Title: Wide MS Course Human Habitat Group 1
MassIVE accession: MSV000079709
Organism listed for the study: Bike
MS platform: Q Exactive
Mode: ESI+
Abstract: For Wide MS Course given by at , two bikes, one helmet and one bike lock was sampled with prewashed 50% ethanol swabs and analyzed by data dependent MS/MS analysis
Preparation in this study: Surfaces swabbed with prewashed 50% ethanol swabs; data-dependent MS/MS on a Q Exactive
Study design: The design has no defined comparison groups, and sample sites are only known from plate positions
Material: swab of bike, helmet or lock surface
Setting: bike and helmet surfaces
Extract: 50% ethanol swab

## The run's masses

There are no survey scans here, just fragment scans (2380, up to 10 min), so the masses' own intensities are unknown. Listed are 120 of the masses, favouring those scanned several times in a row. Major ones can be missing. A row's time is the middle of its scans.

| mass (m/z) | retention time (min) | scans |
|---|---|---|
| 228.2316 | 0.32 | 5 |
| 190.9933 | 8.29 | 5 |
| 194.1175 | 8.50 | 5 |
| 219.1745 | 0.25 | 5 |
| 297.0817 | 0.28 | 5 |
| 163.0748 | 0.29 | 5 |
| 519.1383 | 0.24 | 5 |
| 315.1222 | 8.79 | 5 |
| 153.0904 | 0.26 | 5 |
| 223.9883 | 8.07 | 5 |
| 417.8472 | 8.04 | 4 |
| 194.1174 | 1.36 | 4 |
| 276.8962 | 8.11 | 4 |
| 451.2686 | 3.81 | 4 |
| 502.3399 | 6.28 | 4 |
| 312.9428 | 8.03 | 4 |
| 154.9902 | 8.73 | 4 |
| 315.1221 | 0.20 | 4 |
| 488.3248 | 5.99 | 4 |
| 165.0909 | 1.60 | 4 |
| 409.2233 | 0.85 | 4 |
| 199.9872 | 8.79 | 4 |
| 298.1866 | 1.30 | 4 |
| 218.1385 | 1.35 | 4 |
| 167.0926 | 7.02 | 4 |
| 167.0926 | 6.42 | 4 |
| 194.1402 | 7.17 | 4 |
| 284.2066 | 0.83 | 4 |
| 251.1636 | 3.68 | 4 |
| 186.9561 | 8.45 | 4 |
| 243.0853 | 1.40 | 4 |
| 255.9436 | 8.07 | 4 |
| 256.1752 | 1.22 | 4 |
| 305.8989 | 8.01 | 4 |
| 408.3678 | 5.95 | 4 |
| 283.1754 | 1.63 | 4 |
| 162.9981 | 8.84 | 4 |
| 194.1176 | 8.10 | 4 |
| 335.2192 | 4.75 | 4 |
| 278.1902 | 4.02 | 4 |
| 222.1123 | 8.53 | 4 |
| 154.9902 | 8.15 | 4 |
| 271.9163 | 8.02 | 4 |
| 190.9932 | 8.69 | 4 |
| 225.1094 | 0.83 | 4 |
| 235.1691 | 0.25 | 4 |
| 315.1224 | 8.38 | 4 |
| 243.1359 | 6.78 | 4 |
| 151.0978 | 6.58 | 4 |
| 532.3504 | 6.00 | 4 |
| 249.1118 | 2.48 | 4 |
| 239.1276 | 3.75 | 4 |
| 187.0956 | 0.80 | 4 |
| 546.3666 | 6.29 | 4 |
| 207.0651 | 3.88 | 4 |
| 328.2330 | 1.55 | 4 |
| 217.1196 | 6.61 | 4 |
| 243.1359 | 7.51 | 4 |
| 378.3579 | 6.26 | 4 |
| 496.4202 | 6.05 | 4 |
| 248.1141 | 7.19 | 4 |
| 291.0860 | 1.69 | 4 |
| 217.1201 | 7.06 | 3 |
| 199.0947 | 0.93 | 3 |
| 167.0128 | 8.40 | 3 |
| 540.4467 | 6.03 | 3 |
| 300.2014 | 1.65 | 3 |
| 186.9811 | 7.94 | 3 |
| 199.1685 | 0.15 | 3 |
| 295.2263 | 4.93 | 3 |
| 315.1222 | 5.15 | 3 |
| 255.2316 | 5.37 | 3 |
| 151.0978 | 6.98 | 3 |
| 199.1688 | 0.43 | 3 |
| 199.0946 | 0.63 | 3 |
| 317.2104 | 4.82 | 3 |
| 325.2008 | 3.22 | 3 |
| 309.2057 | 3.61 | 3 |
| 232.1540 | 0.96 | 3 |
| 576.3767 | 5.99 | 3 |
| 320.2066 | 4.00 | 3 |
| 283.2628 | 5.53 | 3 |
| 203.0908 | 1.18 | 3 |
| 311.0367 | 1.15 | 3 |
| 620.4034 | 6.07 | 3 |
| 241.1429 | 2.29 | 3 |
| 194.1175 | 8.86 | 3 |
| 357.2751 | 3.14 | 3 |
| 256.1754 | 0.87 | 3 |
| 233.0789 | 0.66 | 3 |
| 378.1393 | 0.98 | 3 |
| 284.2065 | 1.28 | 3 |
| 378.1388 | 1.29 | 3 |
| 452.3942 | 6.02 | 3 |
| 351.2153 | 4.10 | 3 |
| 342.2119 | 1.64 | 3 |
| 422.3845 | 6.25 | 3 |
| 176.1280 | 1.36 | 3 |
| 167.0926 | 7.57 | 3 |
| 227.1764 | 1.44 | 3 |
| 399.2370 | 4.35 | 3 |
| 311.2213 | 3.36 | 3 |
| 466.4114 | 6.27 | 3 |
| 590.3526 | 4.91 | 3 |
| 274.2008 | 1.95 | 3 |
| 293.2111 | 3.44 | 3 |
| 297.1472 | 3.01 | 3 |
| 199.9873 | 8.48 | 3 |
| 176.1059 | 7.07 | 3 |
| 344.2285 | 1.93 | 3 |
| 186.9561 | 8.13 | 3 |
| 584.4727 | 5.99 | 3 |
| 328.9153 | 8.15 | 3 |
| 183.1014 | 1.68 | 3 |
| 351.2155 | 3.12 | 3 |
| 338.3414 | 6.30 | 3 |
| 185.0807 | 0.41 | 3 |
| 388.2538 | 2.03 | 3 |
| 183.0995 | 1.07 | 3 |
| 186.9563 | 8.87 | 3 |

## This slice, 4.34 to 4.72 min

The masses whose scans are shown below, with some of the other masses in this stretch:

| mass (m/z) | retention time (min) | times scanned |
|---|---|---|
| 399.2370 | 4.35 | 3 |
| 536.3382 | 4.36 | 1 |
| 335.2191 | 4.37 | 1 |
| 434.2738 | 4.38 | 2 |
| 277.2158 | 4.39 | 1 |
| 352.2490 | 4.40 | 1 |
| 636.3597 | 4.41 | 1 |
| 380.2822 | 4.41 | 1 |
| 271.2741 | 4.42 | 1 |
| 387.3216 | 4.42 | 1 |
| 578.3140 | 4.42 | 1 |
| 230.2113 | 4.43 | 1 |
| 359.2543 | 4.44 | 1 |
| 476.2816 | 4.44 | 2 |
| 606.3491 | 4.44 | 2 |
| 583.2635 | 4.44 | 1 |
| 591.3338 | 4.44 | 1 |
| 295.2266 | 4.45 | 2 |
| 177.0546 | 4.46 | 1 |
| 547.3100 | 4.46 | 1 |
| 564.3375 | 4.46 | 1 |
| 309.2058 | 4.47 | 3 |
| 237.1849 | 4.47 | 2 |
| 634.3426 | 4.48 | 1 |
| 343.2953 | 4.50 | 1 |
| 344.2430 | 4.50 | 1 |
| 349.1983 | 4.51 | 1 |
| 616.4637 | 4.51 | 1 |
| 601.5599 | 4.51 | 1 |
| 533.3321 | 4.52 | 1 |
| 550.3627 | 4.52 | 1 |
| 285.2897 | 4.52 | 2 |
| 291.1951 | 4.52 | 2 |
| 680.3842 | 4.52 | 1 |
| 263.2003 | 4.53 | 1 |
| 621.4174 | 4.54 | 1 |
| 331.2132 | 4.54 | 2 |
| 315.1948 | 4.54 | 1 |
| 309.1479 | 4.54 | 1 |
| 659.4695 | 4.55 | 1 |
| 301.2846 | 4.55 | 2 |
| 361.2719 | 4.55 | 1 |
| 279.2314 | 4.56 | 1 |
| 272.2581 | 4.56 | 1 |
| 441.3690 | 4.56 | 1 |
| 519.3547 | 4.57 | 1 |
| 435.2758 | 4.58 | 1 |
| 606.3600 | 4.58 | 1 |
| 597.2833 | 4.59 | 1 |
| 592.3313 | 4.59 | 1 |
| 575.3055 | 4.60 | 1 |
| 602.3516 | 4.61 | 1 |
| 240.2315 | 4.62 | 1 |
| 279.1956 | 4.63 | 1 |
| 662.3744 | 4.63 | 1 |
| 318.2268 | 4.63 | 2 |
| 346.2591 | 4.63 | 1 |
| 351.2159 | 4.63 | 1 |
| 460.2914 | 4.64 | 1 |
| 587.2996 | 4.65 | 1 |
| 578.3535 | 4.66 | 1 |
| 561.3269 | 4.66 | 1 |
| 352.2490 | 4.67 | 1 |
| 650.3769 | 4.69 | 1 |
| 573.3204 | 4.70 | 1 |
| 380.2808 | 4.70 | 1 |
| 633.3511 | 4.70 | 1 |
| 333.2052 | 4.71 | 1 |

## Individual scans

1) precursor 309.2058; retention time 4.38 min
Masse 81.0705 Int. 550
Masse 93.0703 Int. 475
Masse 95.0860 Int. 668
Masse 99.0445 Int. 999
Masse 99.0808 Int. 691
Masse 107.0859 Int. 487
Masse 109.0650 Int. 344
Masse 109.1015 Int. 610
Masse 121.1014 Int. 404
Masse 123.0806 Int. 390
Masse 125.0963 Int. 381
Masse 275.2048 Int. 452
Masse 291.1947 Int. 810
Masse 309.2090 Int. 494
Ion C18H29O4+, likely [M+H]+ of C18H28O4; structure open.
Annotated peaks:
  309.2090 C18H29O4+ precursor
  125.0963 C8H13O+
  123.0806 C8H11O+
  121.1014 C9H13+
  109.1015 C8H13+
  109.0650 C7H9O+
  107.0859 C8H11+
  99.0808 C6H11O+
  99.0445 C5H7O2+
  95.0860 C7H11+
  93.0703 C7H9+
  81.0705 C6H9+

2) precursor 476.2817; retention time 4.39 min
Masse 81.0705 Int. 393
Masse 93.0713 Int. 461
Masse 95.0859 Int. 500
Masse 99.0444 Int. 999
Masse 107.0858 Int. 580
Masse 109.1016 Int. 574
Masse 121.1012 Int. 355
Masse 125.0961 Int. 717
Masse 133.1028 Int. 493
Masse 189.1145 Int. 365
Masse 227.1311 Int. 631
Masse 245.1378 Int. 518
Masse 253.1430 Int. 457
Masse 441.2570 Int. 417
Low-mass fragments fit 125.0961 C8H13O+, 121.1012 C9H13+, 109.1016 C8H13+, 107.0858 C8H11+, 99.0444 C5H7O2+, 95.0859 C7H11+, 81.0705 C6H9+.

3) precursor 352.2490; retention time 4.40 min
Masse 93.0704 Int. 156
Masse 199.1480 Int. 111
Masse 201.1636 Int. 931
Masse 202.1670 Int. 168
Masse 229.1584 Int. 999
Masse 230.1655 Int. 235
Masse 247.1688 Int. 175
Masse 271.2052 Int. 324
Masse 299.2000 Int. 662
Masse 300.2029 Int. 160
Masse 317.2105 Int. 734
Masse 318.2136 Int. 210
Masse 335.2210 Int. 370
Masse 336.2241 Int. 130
Ion C20H34NO4+, likely [M+NH4]+ of C20H30O4; structure open.
Annotated peaks:
  335.2210 C20H31O4+ (NH3 lost)
  317.2105 C20H29O3+ (H2O + NH3 lost)
  299.2000 C20H27O2+ (2 H2O + NH3 lost)
  271.2052 C19H27O+
  247.1688 C16H23O2+
  201.1636 C15H21+
  93.0704 C7H9+

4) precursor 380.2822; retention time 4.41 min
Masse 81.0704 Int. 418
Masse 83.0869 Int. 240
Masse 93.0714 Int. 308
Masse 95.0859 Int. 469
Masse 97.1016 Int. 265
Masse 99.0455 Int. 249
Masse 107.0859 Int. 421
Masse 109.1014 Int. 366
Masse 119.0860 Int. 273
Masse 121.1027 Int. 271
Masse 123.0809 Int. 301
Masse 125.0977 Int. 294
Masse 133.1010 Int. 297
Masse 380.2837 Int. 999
Low-mass fragments fit 133.1010 C10H13+, 123.0809 C8H11O+, 119.0860 C9H11+, 109.1014 C8H13+, 107.0859 C8H11+, 97.1016 C7H13+, 95.0859 C7H11+, 81.0704 C6H9+. Ranked ion formulas (unconfirmed): C19H42NO4S+, score 0.10.

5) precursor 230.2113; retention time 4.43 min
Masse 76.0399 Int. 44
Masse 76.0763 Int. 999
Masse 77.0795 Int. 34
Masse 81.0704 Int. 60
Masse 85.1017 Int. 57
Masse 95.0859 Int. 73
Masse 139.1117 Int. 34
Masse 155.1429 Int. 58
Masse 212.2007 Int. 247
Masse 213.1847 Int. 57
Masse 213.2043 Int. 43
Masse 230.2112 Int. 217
Tentatively N-(2-hydroxypropyl)decanamide, CCCCCCCCCC(=O)NCC(C)O (C13H27NO2, [M+H]+).
Annotated peaks:
  230.2112 C13H28NO2+ precursor
  213.1847 C13H25O2+ (NH3 lost)
  212.2007 C13H26NO+ (H2O lost)
  155.1429 C10H19O+ (C3H9NO lost)
  95.0859 C7H11+
  85.1017 C6H13+
  81.0704 C6H9+
  76.0763 C3H10NO+
  76.0399 C2H6NO2+
Structure candidates for C13H27NO2 [M+H]+, most likely first:
  N-(2-hydroxypropyl)decanamide, CCCCCCCCCC(=O)NCC(C)O: 0.52
  not listed: 0.48

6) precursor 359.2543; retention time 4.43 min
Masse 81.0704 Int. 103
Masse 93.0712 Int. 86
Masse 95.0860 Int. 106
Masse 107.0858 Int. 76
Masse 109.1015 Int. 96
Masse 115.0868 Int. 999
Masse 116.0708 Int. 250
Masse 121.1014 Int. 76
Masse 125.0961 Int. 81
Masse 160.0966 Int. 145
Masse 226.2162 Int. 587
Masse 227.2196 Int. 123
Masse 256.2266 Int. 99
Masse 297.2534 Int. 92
Low-mass fragments fit 125.0961 C8H13O+, 121.1014 C9H13+, 116.0708 C5H10NO2+, 115.0868 C5H11N2O+, 109.1015 C8H13+, 107.0858 C8H11+, 95.0860 C7H11+, 81.0704 C6H9+. Ranked ion formulas (unconfirmed): C18H35N2O5+, score 0.25.

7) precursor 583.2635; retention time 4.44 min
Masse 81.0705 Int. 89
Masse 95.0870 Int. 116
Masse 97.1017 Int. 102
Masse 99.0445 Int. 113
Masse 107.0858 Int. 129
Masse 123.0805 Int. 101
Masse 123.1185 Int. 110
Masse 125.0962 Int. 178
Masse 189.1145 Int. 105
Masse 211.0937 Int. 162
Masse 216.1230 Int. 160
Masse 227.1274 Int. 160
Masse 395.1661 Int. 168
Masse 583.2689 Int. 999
Low-mass fragments fit 125.0962 C8H13O+, 123.0805 C8H11O+, 107.0858 C8H11+, 99.0445 C5H7O2+, 97.1017 C7H13+, 81.0705 C6H9+.

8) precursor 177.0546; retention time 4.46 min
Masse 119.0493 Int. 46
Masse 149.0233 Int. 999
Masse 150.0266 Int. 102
The ion is C10H9O3+.
Annotated peaks:
  149.0233 C8H5O3+ (C2H4 lost)
  119.0493 C8H7O+ (C2H2O2 lost)

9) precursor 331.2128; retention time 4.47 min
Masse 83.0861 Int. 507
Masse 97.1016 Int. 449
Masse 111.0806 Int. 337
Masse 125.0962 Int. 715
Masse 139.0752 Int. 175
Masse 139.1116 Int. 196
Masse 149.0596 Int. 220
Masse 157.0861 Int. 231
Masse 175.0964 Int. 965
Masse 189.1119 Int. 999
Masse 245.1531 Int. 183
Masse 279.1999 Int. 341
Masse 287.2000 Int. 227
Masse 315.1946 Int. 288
Low-mass fragments fit 157.0861 C8H13O3+, 125.0962 C8H13O+, 111.0806 C7H11O+, 97.1016 C7H13+, 83.0861 C6H11+.

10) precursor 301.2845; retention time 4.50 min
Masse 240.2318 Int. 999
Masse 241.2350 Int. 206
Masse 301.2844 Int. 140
[M+H]+ of C17H36N2O2; probably lauramidopropyl dimethylamine oxide, CCCCCCCCCCCC(=O)NCCC[N+](C)(C)[O-] or a near isomer. Likely class: Fatty Acyls.
Annotated peaks:
  301.2844 C17H37N2O2+ precursor
  240.2318 C15H30NO+ (C2H7NO lost)

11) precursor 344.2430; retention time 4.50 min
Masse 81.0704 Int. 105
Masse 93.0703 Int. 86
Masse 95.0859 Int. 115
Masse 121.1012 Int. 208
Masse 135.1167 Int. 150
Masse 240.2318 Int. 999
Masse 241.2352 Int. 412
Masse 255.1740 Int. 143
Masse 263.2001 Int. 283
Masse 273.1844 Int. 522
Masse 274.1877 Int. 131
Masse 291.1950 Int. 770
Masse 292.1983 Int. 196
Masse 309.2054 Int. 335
The ion is C18H34NO5+.
Annotated peaks:
  309.2054 C18H29O4+ (H2O + NH3 lost)
  291.1950 C18H27O3+ (2 H2O + NH3 lost)
  273.1844 C18H25O2+
  263.2001 C17H27O2+
  255.1740 C18H23O+
  240.2318 C15H30NO+
  135.1167 C10H15+
  121.1012 C9H13+
  95.0859 C7H11+
  93.0703 C7H9+
  81.0704 C6H9+

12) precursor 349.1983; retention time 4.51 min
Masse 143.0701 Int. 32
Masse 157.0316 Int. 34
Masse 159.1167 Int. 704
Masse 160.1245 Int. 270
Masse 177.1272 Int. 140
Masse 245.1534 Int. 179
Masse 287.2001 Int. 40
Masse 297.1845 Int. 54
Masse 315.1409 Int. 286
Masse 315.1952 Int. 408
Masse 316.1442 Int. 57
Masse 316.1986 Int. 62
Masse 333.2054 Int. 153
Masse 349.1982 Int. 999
Ion C18H30NaO5+, likely [M+Na]+ of C18H30O5; structure open.
Annotated peaks:
  349.1982 C18H30NaO5+ precursor
  245.1534 C16H21O2+
  177.1272 C12H17O+
  160.1245 C12H16+•
  159.1167 C12H15+
  143.0701 C7H11O3+

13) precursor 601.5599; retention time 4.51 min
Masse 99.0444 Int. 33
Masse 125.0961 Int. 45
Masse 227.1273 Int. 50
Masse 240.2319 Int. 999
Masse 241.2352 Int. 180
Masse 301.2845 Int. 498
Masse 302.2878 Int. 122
Comes out with scan 10, and together they fit one molecule, C17H36N2O2, as [M+H]+ there and [2M+H]+ here. The ion is then C34H73N4O4+.
Annotated peaks:
  301.2845 C17H37N2O2+
  240.2319 C15H30NO+
  227.1273 C12H19O4+
  125.0961 C8H13O+

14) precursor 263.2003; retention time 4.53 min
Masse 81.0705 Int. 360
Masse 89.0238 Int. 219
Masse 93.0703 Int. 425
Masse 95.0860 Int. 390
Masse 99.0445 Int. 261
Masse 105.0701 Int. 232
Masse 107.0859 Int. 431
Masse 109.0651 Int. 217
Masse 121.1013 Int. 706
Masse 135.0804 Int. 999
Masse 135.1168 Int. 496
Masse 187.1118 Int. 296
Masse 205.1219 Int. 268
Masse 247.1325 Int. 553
Low-mass fragments fit 135.1168 C10H15+, 135.0804 C9H11O+, 121.1013 C9H13+, 109.0651 C7H9O+, 107.0859 C8H11+, 105.0701 C8H9+, 99.0445 C5H7O2+, 95.0860 C7H11+, 93.0703 C7H9+, 81.0705 C6H9+.

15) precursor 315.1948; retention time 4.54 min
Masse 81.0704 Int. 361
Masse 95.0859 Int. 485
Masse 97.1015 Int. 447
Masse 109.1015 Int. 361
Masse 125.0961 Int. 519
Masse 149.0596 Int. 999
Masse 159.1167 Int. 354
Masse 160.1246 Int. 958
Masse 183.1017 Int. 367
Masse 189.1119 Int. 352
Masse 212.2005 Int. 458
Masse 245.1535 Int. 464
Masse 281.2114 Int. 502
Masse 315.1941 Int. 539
Ranked ion formulas (unconfirmed): C20H27O3+, score 0.72. If C20H27O3+: assigned ions: 245.1535 C16H21O2+, 183.1017 C10H15O3+, 159.1167 C12H15+, 149.0596 C9H9O2+, 125.0961 C8H13O+, 109.1015 C8H13+, 97.1015 C7H13+, 95.0859 C7H11+, 81.0704 C6H9+.

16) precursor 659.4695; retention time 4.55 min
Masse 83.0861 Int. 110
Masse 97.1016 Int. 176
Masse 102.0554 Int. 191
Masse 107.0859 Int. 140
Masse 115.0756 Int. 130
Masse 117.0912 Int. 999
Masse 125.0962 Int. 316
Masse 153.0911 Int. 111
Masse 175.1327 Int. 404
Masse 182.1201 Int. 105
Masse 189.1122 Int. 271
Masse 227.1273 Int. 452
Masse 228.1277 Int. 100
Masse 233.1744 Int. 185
Low-mass fragments fit 125.0962 C8H13O+, 117.0912 C6H13O2+, 115.0756 C6H11O2+, 107.0859 C8H11+, 102.0554 C4H8NO2+, 97.1016 C7H13+, 83.0861 C6H11+.

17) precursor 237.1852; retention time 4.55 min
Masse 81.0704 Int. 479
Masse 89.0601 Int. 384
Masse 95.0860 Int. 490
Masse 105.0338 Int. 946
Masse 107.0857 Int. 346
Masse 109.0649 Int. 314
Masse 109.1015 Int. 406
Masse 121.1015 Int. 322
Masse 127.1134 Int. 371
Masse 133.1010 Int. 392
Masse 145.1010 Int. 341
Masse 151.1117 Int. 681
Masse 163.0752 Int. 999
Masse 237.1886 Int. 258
Ion C15H25O2+, likely [M+H]+ of C15H24O2; structure open.
Annotated peaks:
  151.1117 C10H15O+ (C5H10O lost)
  133.1010 C10H13+
  121.1015 C9H13+
  109.1015 C8H13+
  109.0649 C7H9O+
  107.0857 C8H11+
  105.0338 C7H5O+
  95.0860 C7H11+
  81.0704 C6H9+

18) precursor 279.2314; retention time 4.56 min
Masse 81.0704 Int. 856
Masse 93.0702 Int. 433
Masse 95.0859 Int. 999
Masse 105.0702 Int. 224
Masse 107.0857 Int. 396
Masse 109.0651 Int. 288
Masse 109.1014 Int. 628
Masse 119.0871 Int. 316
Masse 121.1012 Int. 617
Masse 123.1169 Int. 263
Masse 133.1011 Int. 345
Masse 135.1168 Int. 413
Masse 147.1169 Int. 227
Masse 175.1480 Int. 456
[M+H]+ of C18H30O2. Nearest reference: FA 18:3; the fit is partial. Double-bond position and branching are not determined.
Annotated peaks:
  147.1169 C11H15+
  135.1168 C10H15+
  133.1011 C10H13+
  123.1169 C9H15+
  121.1012 C9H13+
  109.1014 C8H13+
  109.0651 C7H9O+
  107.0857 C8H11+
  105.0702 C8H9+
  95.0859 C7H11+
  93.0702 C7H9+
  81.0704 C6H9+

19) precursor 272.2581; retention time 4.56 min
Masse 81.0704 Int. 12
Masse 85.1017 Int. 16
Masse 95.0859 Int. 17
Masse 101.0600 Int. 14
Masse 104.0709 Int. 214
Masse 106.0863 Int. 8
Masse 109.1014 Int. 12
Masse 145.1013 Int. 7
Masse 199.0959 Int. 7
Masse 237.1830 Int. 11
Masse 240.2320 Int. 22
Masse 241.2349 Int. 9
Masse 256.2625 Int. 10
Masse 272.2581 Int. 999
The ion is C16H34NO2+.
Annotated peaks:
  272.2581 C16H34NO2+ precursor
  240.2320 C15H30NO+ (CH4O lost)
  109.1014 C8H13+
  104.0709 C4H10NO2+
  101.0600 C5H9O2+
  95.0859 C7H11+
  85.1017 C6H13+
  81.0704 C6H9+

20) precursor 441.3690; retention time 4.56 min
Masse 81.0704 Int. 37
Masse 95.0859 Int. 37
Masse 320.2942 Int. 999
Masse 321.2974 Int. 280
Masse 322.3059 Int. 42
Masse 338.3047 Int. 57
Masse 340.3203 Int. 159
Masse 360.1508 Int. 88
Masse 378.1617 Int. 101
[M+H]+ of C25H48N2O4; a weak lead is CCCCCCC(O)CC=CCCCCCCCC(=O)NCCC[N+](C)(C)CC(=O)[O-] or something close to it.
Annotated peaks:
  340.3203 C21H42NO2+
  338.3047 C21H40NO2+
  320.2942 C21H38NO+

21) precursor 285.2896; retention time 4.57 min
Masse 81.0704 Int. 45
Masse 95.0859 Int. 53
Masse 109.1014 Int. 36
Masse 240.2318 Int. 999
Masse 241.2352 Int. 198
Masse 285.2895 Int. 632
[M+H]+ of C17H36N2O; probably N-[3-(Dimethylamino)propyl]dodecanamide, CCCCCCCCCCCC(=O)NCCCN(C)C or a near isomer. Likely class: Fatty Acyls.
Annotated peaks:
  285.2895 C17H37N2O+ precursor
  240.2318 C15H30NO+ (C2H7N lost)
  95.0859 C7H11+
  81.0704 C6H9+

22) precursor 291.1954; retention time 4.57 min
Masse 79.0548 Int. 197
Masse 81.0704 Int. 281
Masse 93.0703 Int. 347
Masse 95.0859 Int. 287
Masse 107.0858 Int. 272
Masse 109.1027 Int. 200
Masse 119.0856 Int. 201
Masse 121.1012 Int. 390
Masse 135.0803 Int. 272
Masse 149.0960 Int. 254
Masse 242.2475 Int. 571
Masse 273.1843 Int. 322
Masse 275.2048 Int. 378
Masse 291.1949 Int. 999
Appears at about the same time as scan 1, and the two masses fit one molecule, C18H28O4, as [M+H]+ there and [M+H-H2O]+ here. The ion is then C18H27O3+.
Annotated peaks:
  291.1949 C18H27O3+ precursor
  273.1843 C18H25O2+ (H2O lost)
  149.0960 C10H13O+
  135.0803 C9H11O+
  121.1012 C9H13+
  119.0856 C9H11+
  107.0858 C8H11+
  95.0859 C7H11+
  93.0703 C7H9+
  81.0704 C6H9+
  79.0548 C6H7+

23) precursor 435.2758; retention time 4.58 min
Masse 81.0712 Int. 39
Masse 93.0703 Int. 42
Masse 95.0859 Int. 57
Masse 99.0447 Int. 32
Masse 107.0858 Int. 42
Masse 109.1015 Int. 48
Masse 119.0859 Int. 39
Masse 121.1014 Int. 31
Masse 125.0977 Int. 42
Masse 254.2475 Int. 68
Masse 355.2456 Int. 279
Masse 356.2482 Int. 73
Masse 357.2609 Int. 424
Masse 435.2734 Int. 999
The ion is C25H39O6+. A better scan would help confirm this.

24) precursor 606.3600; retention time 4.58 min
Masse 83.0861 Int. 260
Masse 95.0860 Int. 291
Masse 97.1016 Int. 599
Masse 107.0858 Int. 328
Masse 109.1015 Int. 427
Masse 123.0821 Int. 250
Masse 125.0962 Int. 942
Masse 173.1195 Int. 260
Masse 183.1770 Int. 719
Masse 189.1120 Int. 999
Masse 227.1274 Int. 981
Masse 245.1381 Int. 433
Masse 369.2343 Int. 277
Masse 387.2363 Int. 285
Low-mass fragments fit 125.0962 C8H13O+, 109.1015 C8H13+, 107.0858 C8H11+, 97.1016 C7H13+, 95.0860 C7H11+, 83.0861 C6H11+.

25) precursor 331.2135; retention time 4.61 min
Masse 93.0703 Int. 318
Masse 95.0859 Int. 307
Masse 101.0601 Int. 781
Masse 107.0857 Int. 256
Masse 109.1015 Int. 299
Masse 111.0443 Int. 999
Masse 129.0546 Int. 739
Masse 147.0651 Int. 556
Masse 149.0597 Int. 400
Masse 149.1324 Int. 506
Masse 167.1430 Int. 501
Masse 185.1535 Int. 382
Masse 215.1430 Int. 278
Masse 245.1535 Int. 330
Low-mass fragments fit 149.1324 C11H17+, 129.0546 C6H9O3+, 111.0443 C6H7O2+, 109.1015 C8H13+, 107.0857 C8H11+, 101.0601 C5H9O2+, 95.0859 C7H11+, 93.0703 C7H9+.

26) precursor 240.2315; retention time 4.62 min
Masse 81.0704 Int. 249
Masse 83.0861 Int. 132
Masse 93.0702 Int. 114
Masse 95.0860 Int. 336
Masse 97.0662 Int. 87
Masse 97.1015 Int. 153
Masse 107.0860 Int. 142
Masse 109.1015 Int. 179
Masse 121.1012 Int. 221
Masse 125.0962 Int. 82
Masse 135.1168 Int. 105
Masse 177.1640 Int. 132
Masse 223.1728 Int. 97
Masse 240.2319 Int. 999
The ion is C15H30NO+.
Annotated peaks:
  240.2319 C15H30NO+ precursor
  177.1640 C13H21+
  125.0962 C8H13O+
  121.1012 C9H13+
  109.1015 C8H13+
  107.0860 C8H11+
  97.1015 C7H13+
  95.0860 C7H11+
  93.0702 C7H9+
  83.0861 C6H11+
  81.0704 C6H9+

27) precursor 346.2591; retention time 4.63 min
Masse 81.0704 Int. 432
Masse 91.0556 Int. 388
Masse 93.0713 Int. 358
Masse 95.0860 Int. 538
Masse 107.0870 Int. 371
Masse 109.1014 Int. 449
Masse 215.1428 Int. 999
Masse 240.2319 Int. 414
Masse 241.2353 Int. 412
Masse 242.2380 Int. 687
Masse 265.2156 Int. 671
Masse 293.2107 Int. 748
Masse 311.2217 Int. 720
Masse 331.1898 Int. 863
Tentative composition C18H36NO5+.

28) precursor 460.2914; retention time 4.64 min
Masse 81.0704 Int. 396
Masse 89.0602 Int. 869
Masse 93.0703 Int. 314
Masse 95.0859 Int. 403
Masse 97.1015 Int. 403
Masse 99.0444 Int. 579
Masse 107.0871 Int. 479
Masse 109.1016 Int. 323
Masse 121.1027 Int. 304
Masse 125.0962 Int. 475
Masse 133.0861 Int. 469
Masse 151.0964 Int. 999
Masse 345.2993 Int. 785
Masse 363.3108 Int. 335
Low-mass fragments fit 133.0861 C6H13O3+, 125.0962 C8H13O+, 109.1016 C8H13+, 99.0444 C5H7O2+, 97.1015 C7H13+, 95.0859 C7H11+, 93.0703 C7H9+, 89.0602 C4H9O2+, 81.0704 C6H9+. Possible markers: 133.0861 (polyethylene glycol unit), 89.0602 (polyethylene glycol unit). Ranked ion formulas (unconfirmed): C23H42NO8+, score 0.11.

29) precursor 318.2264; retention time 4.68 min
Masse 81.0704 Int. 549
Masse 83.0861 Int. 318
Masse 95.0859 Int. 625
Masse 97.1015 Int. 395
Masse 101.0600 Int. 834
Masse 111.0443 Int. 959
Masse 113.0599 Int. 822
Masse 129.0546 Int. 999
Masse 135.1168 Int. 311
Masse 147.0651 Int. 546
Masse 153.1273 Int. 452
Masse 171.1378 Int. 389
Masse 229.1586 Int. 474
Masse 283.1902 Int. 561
Ion C16H32NO5+, likely [M+NH4]+ of C16H28O5; structure open.
Annotated peaks:
  283.1902 C16H27O4+ (H2O + NH3 lost)
  229.1586 C16H21O+
  171.1378 C10H19O2+
  153.1273 C10H17O+
  147.0651 C6H11O4+
  135.1168 C10H15+
  129.0546 C6H9O3+
  113.0599 C6H9O2+
  111.0443 C6H7O2+
  101.0600 C5H9O2+
  97.1015 C7H13+
  95.0859 C7H11+
  83.0861 C6H11+
  81.0704 C6H9+

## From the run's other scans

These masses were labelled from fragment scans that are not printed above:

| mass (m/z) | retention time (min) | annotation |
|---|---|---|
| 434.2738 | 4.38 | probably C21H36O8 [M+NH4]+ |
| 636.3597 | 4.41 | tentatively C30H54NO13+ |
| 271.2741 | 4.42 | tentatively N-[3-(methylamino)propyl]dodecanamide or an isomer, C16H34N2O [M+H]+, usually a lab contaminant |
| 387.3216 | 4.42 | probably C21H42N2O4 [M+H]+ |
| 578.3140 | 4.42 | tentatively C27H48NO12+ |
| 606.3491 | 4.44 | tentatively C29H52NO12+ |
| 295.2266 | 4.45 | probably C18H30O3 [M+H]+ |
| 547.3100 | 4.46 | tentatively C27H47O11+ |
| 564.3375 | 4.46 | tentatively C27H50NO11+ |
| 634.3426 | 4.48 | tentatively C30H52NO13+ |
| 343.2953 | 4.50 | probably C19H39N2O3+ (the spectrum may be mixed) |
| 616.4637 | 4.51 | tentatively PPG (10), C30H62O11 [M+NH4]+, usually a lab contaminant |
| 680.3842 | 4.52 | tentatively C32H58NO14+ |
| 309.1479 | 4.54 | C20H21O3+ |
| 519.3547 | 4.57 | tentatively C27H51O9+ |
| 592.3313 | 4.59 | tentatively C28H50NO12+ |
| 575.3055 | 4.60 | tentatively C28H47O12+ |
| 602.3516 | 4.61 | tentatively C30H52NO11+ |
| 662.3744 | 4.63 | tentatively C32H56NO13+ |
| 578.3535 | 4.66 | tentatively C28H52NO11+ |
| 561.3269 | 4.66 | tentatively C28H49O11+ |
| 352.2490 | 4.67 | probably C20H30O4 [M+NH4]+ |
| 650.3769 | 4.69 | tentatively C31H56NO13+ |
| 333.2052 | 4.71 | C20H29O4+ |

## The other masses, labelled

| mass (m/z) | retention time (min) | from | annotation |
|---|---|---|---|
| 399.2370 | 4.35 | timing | probably [M+H-H2O]+ of the molecule that gives 434.2738 (C21H36O8) |
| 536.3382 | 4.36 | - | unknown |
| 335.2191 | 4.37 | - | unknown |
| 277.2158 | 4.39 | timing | probably [M+H-H2O]+ of the molecule that gives 295.2266 (C18H30O3) |
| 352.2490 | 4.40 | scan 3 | probably C20H30O4 [M+NH4]+ |
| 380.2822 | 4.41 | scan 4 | unknown |
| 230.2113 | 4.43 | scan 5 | tentatively N-(2-hydroxypropyl)decanamide, C13H27NO2 [M+H]+ |
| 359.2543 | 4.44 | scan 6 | unknown |
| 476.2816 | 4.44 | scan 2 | unknown |
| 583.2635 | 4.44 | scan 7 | unknown |
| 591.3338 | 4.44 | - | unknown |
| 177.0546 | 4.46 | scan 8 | C10H9O3+ |
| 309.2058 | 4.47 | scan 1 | probably C18H28O4 [M+H]+ |
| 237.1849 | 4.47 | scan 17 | probably C15H24O2 [M+H]+ |
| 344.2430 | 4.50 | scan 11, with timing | probably [M+NH4]+ of the molecule that gives 349.1983 (C18H30O5) |
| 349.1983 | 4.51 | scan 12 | probably C18H30O5 [M+Na]+ |
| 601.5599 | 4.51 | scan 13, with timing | probably [2M+H]+ of the molecule that gives 301.2846 (likely lauramidopropyl dimethylamine oxide or an isomer), usually a lab contaminant |
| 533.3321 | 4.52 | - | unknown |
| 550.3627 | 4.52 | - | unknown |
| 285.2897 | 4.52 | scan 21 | likely N-[3-(Dimethylamino)propyl]dodecanamide or an isomer, C17H36N2O [M+H]+, usually a lab contaminant |
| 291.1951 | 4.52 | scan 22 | C18H27O3+ |
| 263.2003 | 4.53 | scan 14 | unknown |
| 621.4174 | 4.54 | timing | probably [M+Na]+ of the molecule that gives 616.4637 (tentatively PPG (10)), usually a lab contaminant |
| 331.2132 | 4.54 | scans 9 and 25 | unknown |
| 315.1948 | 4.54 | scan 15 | unknown |
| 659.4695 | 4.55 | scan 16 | unknown |
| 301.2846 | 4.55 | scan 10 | likely lauramidopropyl dimethylamine oxide or an isomer, C17H36N2O2 [M+H]+, usually a lab contaminant |
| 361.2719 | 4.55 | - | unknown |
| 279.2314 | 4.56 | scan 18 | tentatively FA 18:3 or an isomer, C18H30O2 [M+H]+ |
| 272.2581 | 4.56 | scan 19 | C16H34NO2+ |
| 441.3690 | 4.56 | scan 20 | tentatively CCCCCCC(O)CC=CCCCCCCCC(=O)NCCC[N+](C)(C)CC(=O)[O-] or an isomer, C25H48N2O4 [M+H]+ |
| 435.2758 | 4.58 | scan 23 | probably C25H39O6+ |
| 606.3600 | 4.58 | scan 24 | unknown |
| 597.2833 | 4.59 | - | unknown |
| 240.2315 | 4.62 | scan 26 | C15H30NO+ |
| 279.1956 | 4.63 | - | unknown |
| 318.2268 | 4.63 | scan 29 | probably C16H28O5 [M+NH4]+ |
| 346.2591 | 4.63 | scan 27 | tentatively C18H36NO5+ |
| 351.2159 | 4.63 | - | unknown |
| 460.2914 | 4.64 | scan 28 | unknown |
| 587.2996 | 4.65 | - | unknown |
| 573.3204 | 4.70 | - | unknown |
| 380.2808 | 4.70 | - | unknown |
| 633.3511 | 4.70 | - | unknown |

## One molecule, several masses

- At 4.38 min, 2 masses probably come from one molecule, C21H36O8: 434.2738 [M+NH4]+ and 399.2370 [M+H-H2O]+.
- At 4.45 min, 2 masses probably come from one molecule, C18H30O3: 295.2266 [M+H]+ and 277.2158 [M+H-H2O]+.
- At 4.51 min, 2 masses probably come from one molecule, C18H30O5: 349.1983 [M+Na]+ and 344.2430 [M+NH4]+.
- At 4.51 min, 2 masses probably come from one molecule, tentatively PPG (10) (C30H62O11), usually a lab contaminant: 616.4637 [M+NH4]+ and 621.4174 [M+Na]+.
- At 4.55 min, 2 masses probably come from one molecule, likely lauramidopropyl dimethylamine oxide or an isomer (C17H36N2O2), usually a lab contaminant: 301.2846 [M+H]+ and 601.5599 [2M+H]+.